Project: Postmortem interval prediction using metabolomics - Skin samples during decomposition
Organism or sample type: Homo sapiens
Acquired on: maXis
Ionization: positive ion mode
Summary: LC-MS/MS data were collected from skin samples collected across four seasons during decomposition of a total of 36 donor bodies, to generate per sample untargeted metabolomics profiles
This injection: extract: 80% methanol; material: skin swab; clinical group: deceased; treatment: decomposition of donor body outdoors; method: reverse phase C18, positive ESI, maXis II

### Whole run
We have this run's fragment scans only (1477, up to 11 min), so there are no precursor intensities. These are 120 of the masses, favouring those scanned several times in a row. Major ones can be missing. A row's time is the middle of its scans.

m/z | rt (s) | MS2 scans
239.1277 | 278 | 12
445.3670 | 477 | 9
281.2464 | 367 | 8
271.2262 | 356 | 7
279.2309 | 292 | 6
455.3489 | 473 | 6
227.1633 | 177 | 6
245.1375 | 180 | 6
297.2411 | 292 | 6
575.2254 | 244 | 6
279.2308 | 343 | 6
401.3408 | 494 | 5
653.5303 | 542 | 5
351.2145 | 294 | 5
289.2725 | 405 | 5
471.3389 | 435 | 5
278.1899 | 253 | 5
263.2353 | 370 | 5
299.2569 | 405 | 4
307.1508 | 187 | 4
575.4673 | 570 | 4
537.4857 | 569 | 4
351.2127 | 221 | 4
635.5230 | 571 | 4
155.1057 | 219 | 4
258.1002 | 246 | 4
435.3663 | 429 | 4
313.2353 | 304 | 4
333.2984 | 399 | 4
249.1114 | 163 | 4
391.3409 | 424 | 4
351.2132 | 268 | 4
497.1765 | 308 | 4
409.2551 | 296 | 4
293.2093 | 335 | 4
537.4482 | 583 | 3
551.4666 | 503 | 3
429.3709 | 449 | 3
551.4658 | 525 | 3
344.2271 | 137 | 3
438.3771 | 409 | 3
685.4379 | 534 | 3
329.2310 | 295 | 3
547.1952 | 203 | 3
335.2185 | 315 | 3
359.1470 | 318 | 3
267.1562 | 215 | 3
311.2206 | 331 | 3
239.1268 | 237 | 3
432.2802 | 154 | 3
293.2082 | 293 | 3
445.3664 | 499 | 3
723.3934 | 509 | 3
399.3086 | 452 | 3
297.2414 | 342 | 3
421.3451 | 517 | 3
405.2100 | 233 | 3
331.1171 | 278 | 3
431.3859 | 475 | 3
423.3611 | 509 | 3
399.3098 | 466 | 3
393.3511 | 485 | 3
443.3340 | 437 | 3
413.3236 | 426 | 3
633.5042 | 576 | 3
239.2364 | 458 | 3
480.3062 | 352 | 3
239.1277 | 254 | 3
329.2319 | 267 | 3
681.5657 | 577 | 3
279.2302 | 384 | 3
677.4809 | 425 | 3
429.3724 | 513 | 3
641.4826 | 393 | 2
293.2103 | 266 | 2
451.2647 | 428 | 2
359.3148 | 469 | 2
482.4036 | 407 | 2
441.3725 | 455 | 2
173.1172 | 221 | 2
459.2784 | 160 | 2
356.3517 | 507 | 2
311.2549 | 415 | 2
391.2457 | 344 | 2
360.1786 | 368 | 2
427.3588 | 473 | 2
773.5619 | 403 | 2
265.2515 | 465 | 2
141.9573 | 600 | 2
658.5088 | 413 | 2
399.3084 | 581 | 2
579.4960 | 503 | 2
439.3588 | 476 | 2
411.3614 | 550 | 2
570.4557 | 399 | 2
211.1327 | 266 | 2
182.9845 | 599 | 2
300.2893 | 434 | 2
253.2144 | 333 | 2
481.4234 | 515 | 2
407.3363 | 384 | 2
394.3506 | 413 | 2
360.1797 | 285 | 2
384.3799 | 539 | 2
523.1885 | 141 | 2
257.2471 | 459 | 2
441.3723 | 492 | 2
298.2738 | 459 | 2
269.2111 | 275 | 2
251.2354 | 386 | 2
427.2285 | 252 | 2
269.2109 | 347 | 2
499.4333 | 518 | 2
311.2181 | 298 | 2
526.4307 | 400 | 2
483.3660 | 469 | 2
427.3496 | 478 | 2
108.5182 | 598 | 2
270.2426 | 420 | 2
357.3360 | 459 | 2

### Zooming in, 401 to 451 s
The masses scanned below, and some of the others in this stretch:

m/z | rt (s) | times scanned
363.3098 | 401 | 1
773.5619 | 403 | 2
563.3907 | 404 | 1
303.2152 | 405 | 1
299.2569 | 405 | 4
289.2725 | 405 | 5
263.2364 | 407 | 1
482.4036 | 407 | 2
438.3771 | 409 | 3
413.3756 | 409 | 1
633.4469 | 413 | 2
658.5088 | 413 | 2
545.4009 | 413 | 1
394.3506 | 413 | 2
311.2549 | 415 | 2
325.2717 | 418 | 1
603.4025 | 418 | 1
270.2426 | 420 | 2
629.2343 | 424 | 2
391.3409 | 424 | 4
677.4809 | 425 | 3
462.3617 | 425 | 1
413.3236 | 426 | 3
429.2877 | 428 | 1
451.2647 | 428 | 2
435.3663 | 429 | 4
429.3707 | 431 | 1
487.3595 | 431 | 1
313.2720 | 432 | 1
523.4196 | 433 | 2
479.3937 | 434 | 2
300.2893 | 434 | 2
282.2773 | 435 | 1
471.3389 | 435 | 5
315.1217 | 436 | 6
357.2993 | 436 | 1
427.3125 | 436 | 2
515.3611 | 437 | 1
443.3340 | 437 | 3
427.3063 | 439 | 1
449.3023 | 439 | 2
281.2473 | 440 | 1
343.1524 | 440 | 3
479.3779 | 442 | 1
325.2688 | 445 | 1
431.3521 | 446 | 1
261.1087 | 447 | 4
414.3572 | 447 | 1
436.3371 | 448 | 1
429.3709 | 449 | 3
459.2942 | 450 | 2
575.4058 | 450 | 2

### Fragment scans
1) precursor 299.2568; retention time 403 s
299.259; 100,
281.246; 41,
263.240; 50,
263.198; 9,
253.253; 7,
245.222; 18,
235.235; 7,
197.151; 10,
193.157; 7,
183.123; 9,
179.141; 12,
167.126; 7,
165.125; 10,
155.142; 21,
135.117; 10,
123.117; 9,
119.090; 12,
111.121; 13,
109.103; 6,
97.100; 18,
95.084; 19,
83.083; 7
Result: The ion is C18H35O3+.
Peaks: m/z 95.084 C7H11+; m/z 97.100 C7H13+; m/z 109.103 C8H13+; m/z 123.117 C9H15+; m/z 135.117 C10H15+; m/z 155.142 C10H19O+; m/z 253.253 C17H33O+ (CH2O2 lost); m/z 263.240 C18H31O+ (2 H2O lost); m/z 281.246 C18H33O2+ (H2O lost); m/z 299.259 precursor

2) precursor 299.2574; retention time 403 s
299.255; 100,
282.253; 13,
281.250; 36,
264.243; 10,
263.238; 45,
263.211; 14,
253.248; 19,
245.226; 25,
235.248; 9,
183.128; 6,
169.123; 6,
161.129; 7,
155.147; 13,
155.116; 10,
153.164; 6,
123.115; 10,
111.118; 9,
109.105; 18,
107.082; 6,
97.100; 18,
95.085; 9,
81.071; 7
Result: The ion is C18H35O3+.
Candidates for C18H34O3 [M+H]+, with the chance of each: FA 18:1+1O, CCCCCCCCC1OC1CCCCCCCC(=O)O: 0.09; 10-Oxooctadecanoic acid, CCCCCCCCC(=O)CCCCCCCCC(=O)O: 0.08; something else: 0.83
Peaks: m/z 81.071 C6H9+; m/z 95.085 C7H11+; m/z 97.100 C7H13+; m/z 111.118 C8H15+; m/z 153.164 C11H21+; m/z 169.123 C10H17O2+; m/z 245.226 C18H29+ (3 H2O lost); m/z 263.238 C18H31O+ (2 H2O lost); m/z 281.250 C18H33O2+ (H2O lost); m/z 299.255 precursor

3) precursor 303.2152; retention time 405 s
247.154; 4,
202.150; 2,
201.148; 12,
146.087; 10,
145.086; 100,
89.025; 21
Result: [M+H]+ of C16H30O5, probably dibutyl 2-butoxybutanedioate, CCCCOC(=O)CC(OCCCC)C(=O)OCCCC.
Candidates for C16H30O5 [M+H]+, with the chance of each: dibutyl 2-butoxybutanedioate, CCCCOC(=O)CC(OCCCC)C(=O)OCCCC: 0.71; bis(2-methylpropyl) 2-(2-methylpropoxy)butanedioate, CC(C)COC(=O)CC(OCC(C)C)C(=O)OCC(C)C: 0.03; something else: 0.26
Peaks: m/z 89.025 C3H5O3+; m/z 145.086 C7H13O3+; m/z 201.148 C11H21O3+

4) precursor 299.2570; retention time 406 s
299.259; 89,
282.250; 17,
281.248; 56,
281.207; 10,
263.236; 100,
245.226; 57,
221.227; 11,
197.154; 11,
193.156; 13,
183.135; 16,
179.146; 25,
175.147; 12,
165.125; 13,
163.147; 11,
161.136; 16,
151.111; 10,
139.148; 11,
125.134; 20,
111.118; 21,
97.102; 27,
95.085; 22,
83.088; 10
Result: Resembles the [M+H]+ spectrum of FA 18:2 (m/z 281.2475); the precursor differs by +H2O. Ion formula C18H35O3+. The scaffold is a hypothesis.
Peaks: m/z 95.085 C7H11+; m/z 97.102 C7H13+; m/z 111.118 C8H15+; m/z 125.134 C9H17+; m/z 139.148 C10H19+; m/z 151.111 C10H15O+; m/z 163.147 C12H19+; m/z 197.154 C12H21O2+; m/z 221.227 C16H29+ (C2H6O3 lost); m/z 245.226 C18H29+ (3 H2O lost); m/z 263.236 C18H31O+ (2 H2O lost); m/z 281.248 C18H33O2+ (H2O lost); m/z 299.259 precursor

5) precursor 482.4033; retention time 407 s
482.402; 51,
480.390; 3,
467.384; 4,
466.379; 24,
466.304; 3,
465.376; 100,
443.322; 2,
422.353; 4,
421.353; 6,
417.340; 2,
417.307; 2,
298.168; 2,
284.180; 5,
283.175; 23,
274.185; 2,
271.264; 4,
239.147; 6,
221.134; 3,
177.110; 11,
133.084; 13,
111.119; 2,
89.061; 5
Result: Tentative composition C25H56NO7+. This ion alone may not settle the call.
Peaks: m/z 239.147 C10H23O6+; m/z 283.175 C12H27O7+; m/z 421.353 C23H49O6+ (C2H7NO lost); m/z 465.376 C25H53O7+ (NH3 lost); m/z 482.402 precursor

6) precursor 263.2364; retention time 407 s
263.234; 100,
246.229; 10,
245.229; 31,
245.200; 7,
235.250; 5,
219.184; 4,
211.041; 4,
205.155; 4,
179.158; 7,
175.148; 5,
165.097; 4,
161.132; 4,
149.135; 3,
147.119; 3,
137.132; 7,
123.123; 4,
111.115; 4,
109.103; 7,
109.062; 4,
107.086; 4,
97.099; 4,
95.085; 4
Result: The ion is C18H31O+.

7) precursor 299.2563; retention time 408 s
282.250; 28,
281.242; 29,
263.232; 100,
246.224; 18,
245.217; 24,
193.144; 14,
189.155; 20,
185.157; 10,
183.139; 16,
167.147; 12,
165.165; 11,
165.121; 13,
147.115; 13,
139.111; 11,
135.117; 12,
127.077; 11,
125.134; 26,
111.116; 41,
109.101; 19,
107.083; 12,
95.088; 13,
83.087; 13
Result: The ion is C18H35O3+.

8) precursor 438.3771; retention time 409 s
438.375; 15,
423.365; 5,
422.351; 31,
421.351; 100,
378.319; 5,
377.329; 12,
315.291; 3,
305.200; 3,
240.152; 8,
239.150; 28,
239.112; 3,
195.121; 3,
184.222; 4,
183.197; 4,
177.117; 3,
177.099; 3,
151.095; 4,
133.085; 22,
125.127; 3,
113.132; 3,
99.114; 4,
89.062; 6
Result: The ion is C23H52NO6+.
Peaks: m/z 239.150 C10H23O6+; m/z 377.329 C21H45O5+ (C2H7NO lost); m/z 378.319 C20H44NO5+ (C3H8O lost); m/z 421.351 C23H49O6+ (NH3 lost); m/z 422.351 C22H48NO6+ (CH4 lost); m/z 438.375 precursor

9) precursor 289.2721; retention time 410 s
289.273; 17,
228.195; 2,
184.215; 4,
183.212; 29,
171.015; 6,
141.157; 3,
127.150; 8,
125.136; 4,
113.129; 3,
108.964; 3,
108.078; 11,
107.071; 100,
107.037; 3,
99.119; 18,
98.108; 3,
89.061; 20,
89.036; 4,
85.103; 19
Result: C17H37O3+; most likely C17H36O3 as [M+H]+. No structure assigned.
Candidates for C17H36O3 [M+H]+, with the chance of each: 2-(2-tridecoxyethoxy)ethanol, CCCCCCCCCCCCCOCCOCCO: 0.39; 2-[2-(11-methyldodecoxy)ethoxy]ethanol, CC(C)CCCCCCCCCCOCCOCCO: 0.04; something else: 0.57
Peaks: m/z 85.103 C6H13+; m/z 107.071 C4H11O3+; m/z 127.150 C9H19+; m/z 183.212 C13H27+; m/z 289.273 precursor

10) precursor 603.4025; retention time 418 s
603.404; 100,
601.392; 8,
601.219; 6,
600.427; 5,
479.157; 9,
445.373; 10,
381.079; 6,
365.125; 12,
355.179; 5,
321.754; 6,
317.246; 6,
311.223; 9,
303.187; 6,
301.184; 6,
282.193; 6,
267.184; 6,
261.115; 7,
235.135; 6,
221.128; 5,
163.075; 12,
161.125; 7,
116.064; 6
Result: Tentative composition C30H60NaO10+. This ion alone may not settle the call.

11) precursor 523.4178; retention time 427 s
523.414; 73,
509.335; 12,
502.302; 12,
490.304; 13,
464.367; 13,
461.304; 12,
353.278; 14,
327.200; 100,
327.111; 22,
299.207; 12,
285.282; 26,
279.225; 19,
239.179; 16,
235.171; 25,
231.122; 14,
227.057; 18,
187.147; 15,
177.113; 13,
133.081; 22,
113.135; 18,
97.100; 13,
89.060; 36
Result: Low-mass fragments fit 97.100 C7H13+, 89.060 C4H9O2+. Formula: undetermined. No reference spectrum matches.

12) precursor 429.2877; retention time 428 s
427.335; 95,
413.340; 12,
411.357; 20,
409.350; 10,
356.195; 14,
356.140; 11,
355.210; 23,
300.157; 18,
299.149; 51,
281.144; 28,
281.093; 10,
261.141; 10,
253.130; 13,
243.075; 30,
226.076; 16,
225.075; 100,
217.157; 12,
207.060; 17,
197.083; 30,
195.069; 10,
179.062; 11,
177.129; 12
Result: Tentative composition C23H41O7+. This scan alone may not settle the call.

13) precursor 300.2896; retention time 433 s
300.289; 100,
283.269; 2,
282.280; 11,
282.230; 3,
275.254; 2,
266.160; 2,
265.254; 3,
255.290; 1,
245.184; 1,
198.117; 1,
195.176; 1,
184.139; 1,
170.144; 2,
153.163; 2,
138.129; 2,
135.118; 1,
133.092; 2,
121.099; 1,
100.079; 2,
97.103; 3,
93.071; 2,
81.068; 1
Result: The ion is C18H38NO2+.
Peaks: m/z 93.071 C7H9+; m/z 97.103 C7H13+; m/z 135.118 C10H15+; m/z 138.129 C9H16N+; m/z 153.163 C11H21+; m/z 265.254 C18H33O+ (H2O + NH3 lost); m/z 282.280 C18H36NO+ (H2O lost); m/z 300.289 precursor

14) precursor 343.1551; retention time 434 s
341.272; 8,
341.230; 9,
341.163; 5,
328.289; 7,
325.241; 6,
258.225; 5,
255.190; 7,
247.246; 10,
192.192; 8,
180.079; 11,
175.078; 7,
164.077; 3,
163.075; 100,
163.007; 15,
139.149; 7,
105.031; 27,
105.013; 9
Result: Tentatively Di(propylene glycol) dibenzoate, CC(COCC(C)OC(=O)c1ccccc1)OC(=O)c1ccccc1 or a related isomer (C20H22O5, [M+H]+). This scan alone may not settle the call.
Candidates for C20H22O5 [M+H]+, with the chance of each: Di(propylene glycol) dibenzoate, CC(COCC(C)OC(=O)c1ccccc1)OC(=O)c1ccccc1: 0.44; 3-(3-benzoyloxypropoxy)propyl benzoate, O=C(OCCCOCCCOC(=O)c1ccccc1)c1ccccc1: 0.04; 2-(2-benzoyloxypropoxy)propyl benzoate, CC(COC(=O)c1ccccc1)OCC(C)OC(=O)c1ccccc1: 0.04; something else: 0.48
Peaks: m/z 163.075 C10H11O2+

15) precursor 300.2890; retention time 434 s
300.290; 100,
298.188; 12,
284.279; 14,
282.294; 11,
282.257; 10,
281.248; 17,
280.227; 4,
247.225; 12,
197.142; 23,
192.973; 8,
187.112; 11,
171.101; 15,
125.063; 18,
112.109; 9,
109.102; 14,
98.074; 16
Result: The ion is C18H38NO2+. This scan alone may not settle the call.

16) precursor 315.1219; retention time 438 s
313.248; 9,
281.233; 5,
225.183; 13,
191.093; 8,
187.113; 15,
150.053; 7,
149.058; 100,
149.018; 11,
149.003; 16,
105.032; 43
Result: [M+H]+ of C18H18O5; best candidate, uncertain: Diethylene glycol dibenzoate, O=C(OCCOCCOC(=O)c1ccccc1)c1ccccc1.
Candidates for C18H18O5 [M+H]+, with the chance of each: Diethylene glycol dibenzoate, O=C(OCCOCCOC(=O)c1ccccc1)c1ccccc1: 0.54; something else: 0.46
Peaks: m/z 105.032 C7H5O+; m/z 149.058 C9H9O2+; m/z 187.113 C13H15O+

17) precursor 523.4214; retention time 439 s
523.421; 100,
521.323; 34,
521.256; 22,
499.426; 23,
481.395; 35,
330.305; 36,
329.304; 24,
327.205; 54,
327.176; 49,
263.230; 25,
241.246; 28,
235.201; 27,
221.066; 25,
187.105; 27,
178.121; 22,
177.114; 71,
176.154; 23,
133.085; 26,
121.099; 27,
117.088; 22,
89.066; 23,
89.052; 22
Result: Tentative composition C28H59O8+. The call may need more than this one scan. Some main peaks are unassigned, so the spectrum may be mixed.

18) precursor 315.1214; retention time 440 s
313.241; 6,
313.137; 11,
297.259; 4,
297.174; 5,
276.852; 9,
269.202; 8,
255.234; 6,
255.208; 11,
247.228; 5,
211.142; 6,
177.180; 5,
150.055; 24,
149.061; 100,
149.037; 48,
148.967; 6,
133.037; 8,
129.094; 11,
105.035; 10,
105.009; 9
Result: [M+H]+ of C18H18O5; best candidate, uncertain: Diethylene glycol dibenzoate, O=C(OCCOCCOC(=O)c1ccccc1)c1ccccc1. This scan alone may not settle the call.
Candidates for C18H18O5 [M+H]+, with the chance of each: Diethylene glycol dibenzoate, O=C(OCCOCCOC(=O)c1ccccc1)c1ccccc1: 0.53; something else: 0.47
Peaks: m/z 105.035 C7H5O+; m/z 149.061 C9H9O2+

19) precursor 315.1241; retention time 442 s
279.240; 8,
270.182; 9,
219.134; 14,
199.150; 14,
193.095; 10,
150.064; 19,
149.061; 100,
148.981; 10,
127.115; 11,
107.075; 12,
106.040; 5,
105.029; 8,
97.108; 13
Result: [M+H]+ of C18H18O5; best candidate, uncertain: Diethylene glycol dibenzoate, O=C(OCCOCCOC(=O)c1ccccc1)c1ccccc1. This scan alone may not settle the call.
Candidates for C18H18O5 [M+H]+, with the chance of each: Diethylene glycol dibenzoate, O=C(OCCOCCOC(=O)c1ccccc1)c1ccccc1: 0.70; something else: 0.30
Peaks: m/z 149.061 C9H9O2+; m/z 199.150 C15H19+

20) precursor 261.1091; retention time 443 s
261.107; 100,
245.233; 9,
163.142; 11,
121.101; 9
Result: The ion is C13H18NaO4+. This ion alone may not settle the call.

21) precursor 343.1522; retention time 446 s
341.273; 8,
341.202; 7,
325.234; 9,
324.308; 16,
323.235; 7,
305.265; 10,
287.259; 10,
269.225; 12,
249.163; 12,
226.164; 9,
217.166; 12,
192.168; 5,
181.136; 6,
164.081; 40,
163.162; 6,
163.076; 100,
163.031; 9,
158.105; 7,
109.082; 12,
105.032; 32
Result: [M+H]+ of C20H22O5; best candidate, uncertain: Di(propylene glycol) dibenzoate, CC(COCC(C)OC(=O)c1ccccc1)OC(=O)c1ccccc1. This scan alone may not settle the call.
Candidates for C20H22O5 [M+H]+, with the chance of each: Di(propylene glycol) dibenzoate, CC(COCC(C)OC(=O)c1ccccc1)OC(=O)c1ccccc1: 0.52; 2-(2-benzoyloxypropoxy)propyl benzoate, CC(COC(=O)c1ccccc1)OCC(C)OC(=O)c1ccccc1: 0.05; 3-(2-benzoyloxypropoxy)propyl benzoate, CC(COCCCOC(=O)c1ccccc1)OC(=O)c1ccccc1: 0.03; something else: 0.40
Peaks: m/z 105.032 C7H5O+; m/z 163.076 C10H11O2+

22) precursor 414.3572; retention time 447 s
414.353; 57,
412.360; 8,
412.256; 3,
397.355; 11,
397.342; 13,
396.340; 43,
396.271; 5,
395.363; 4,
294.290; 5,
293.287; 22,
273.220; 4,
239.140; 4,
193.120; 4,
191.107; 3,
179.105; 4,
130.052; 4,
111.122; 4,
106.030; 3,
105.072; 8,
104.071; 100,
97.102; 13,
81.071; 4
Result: Tentative composition C24H48NO4+.
Peaks: m/z 97.102 C7H13+; m/z 104.071 C4H10NO2+; m/z 293.287 C20H37O+

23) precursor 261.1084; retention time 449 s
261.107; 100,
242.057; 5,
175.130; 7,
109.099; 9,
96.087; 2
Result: The ion is C13H18NaO4+. This ion alone may not settle the call.

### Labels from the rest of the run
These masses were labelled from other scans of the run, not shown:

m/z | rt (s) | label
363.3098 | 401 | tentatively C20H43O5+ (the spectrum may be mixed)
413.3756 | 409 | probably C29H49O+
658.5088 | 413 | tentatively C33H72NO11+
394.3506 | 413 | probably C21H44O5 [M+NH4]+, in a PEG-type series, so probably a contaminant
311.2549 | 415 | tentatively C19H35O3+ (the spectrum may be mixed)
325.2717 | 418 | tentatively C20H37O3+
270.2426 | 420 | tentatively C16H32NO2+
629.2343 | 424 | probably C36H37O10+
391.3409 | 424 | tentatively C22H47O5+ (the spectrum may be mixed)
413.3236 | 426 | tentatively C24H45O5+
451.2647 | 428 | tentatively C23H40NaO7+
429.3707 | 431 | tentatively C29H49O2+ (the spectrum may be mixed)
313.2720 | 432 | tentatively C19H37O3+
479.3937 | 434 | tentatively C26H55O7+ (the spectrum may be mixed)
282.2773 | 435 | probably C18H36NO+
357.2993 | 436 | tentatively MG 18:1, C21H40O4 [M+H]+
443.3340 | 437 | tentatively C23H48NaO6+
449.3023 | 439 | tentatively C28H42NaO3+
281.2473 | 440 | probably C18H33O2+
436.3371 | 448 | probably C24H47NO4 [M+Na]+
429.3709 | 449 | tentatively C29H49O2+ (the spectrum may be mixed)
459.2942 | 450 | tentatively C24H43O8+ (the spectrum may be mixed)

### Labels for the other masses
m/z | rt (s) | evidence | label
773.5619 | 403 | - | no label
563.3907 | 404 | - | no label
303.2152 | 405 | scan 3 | likely dibutyl 2-butoxybutanedioate, C16H30O5 [M+H]+, usually a lab contaminant
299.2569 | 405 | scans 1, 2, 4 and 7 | C18H35O3+
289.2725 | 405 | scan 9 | probably C17H36O3 [M+H]+
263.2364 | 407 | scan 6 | probably C18H31O+
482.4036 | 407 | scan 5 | tentatively C25H56NO7+, in a PEG-type series, so probably a contaminant
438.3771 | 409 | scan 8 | C23H52NO6+, in a PEG-type series, so probably a contaminant
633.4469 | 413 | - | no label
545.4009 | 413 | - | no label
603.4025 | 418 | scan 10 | tentatively C30H60NaO10+
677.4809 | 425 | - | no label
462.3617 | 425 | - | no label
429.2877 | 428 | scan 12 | tentatively C23H41O7+
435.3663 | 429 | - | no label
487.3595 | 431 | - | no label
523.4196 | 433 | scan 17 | tentatively C28H59O8+ (the spectrum may be mixed)
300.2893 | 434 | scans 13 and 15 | C18H38NO2+
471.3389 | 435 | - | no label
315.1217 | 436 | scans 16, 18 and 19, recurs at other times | tentatively Diethylene glycol dibenzoate, C18H18O5 [M+H]+, usually a lab contaminant (perhaps background, or a peak's tail)
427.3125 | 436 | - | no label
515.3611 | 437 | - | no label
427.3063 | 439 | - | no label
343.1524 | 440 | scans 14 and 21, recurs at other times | tentatively Di(propylene glycol) dibenzoate or an isomer, C20H22O5 [M+H]+, usually a lab contaminant (perhaps background, or a peak's tail)
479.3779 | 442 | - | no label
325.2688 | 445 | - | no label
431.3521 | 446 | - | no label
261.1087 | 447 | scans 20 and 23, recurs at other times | probably C13H18NaO4+ (perhaps background, or a peak's tail)
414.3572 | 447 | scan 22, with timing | probably [M+H]+ of the molecule that gives 436.3371 (C24H47NO4)
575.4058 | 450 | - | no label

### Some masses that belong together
- At 448 s, 2 masses probably come from one molecule, C24H47NO4: 436.3371 [M+Na]+ and 414.3572 [M+H]+.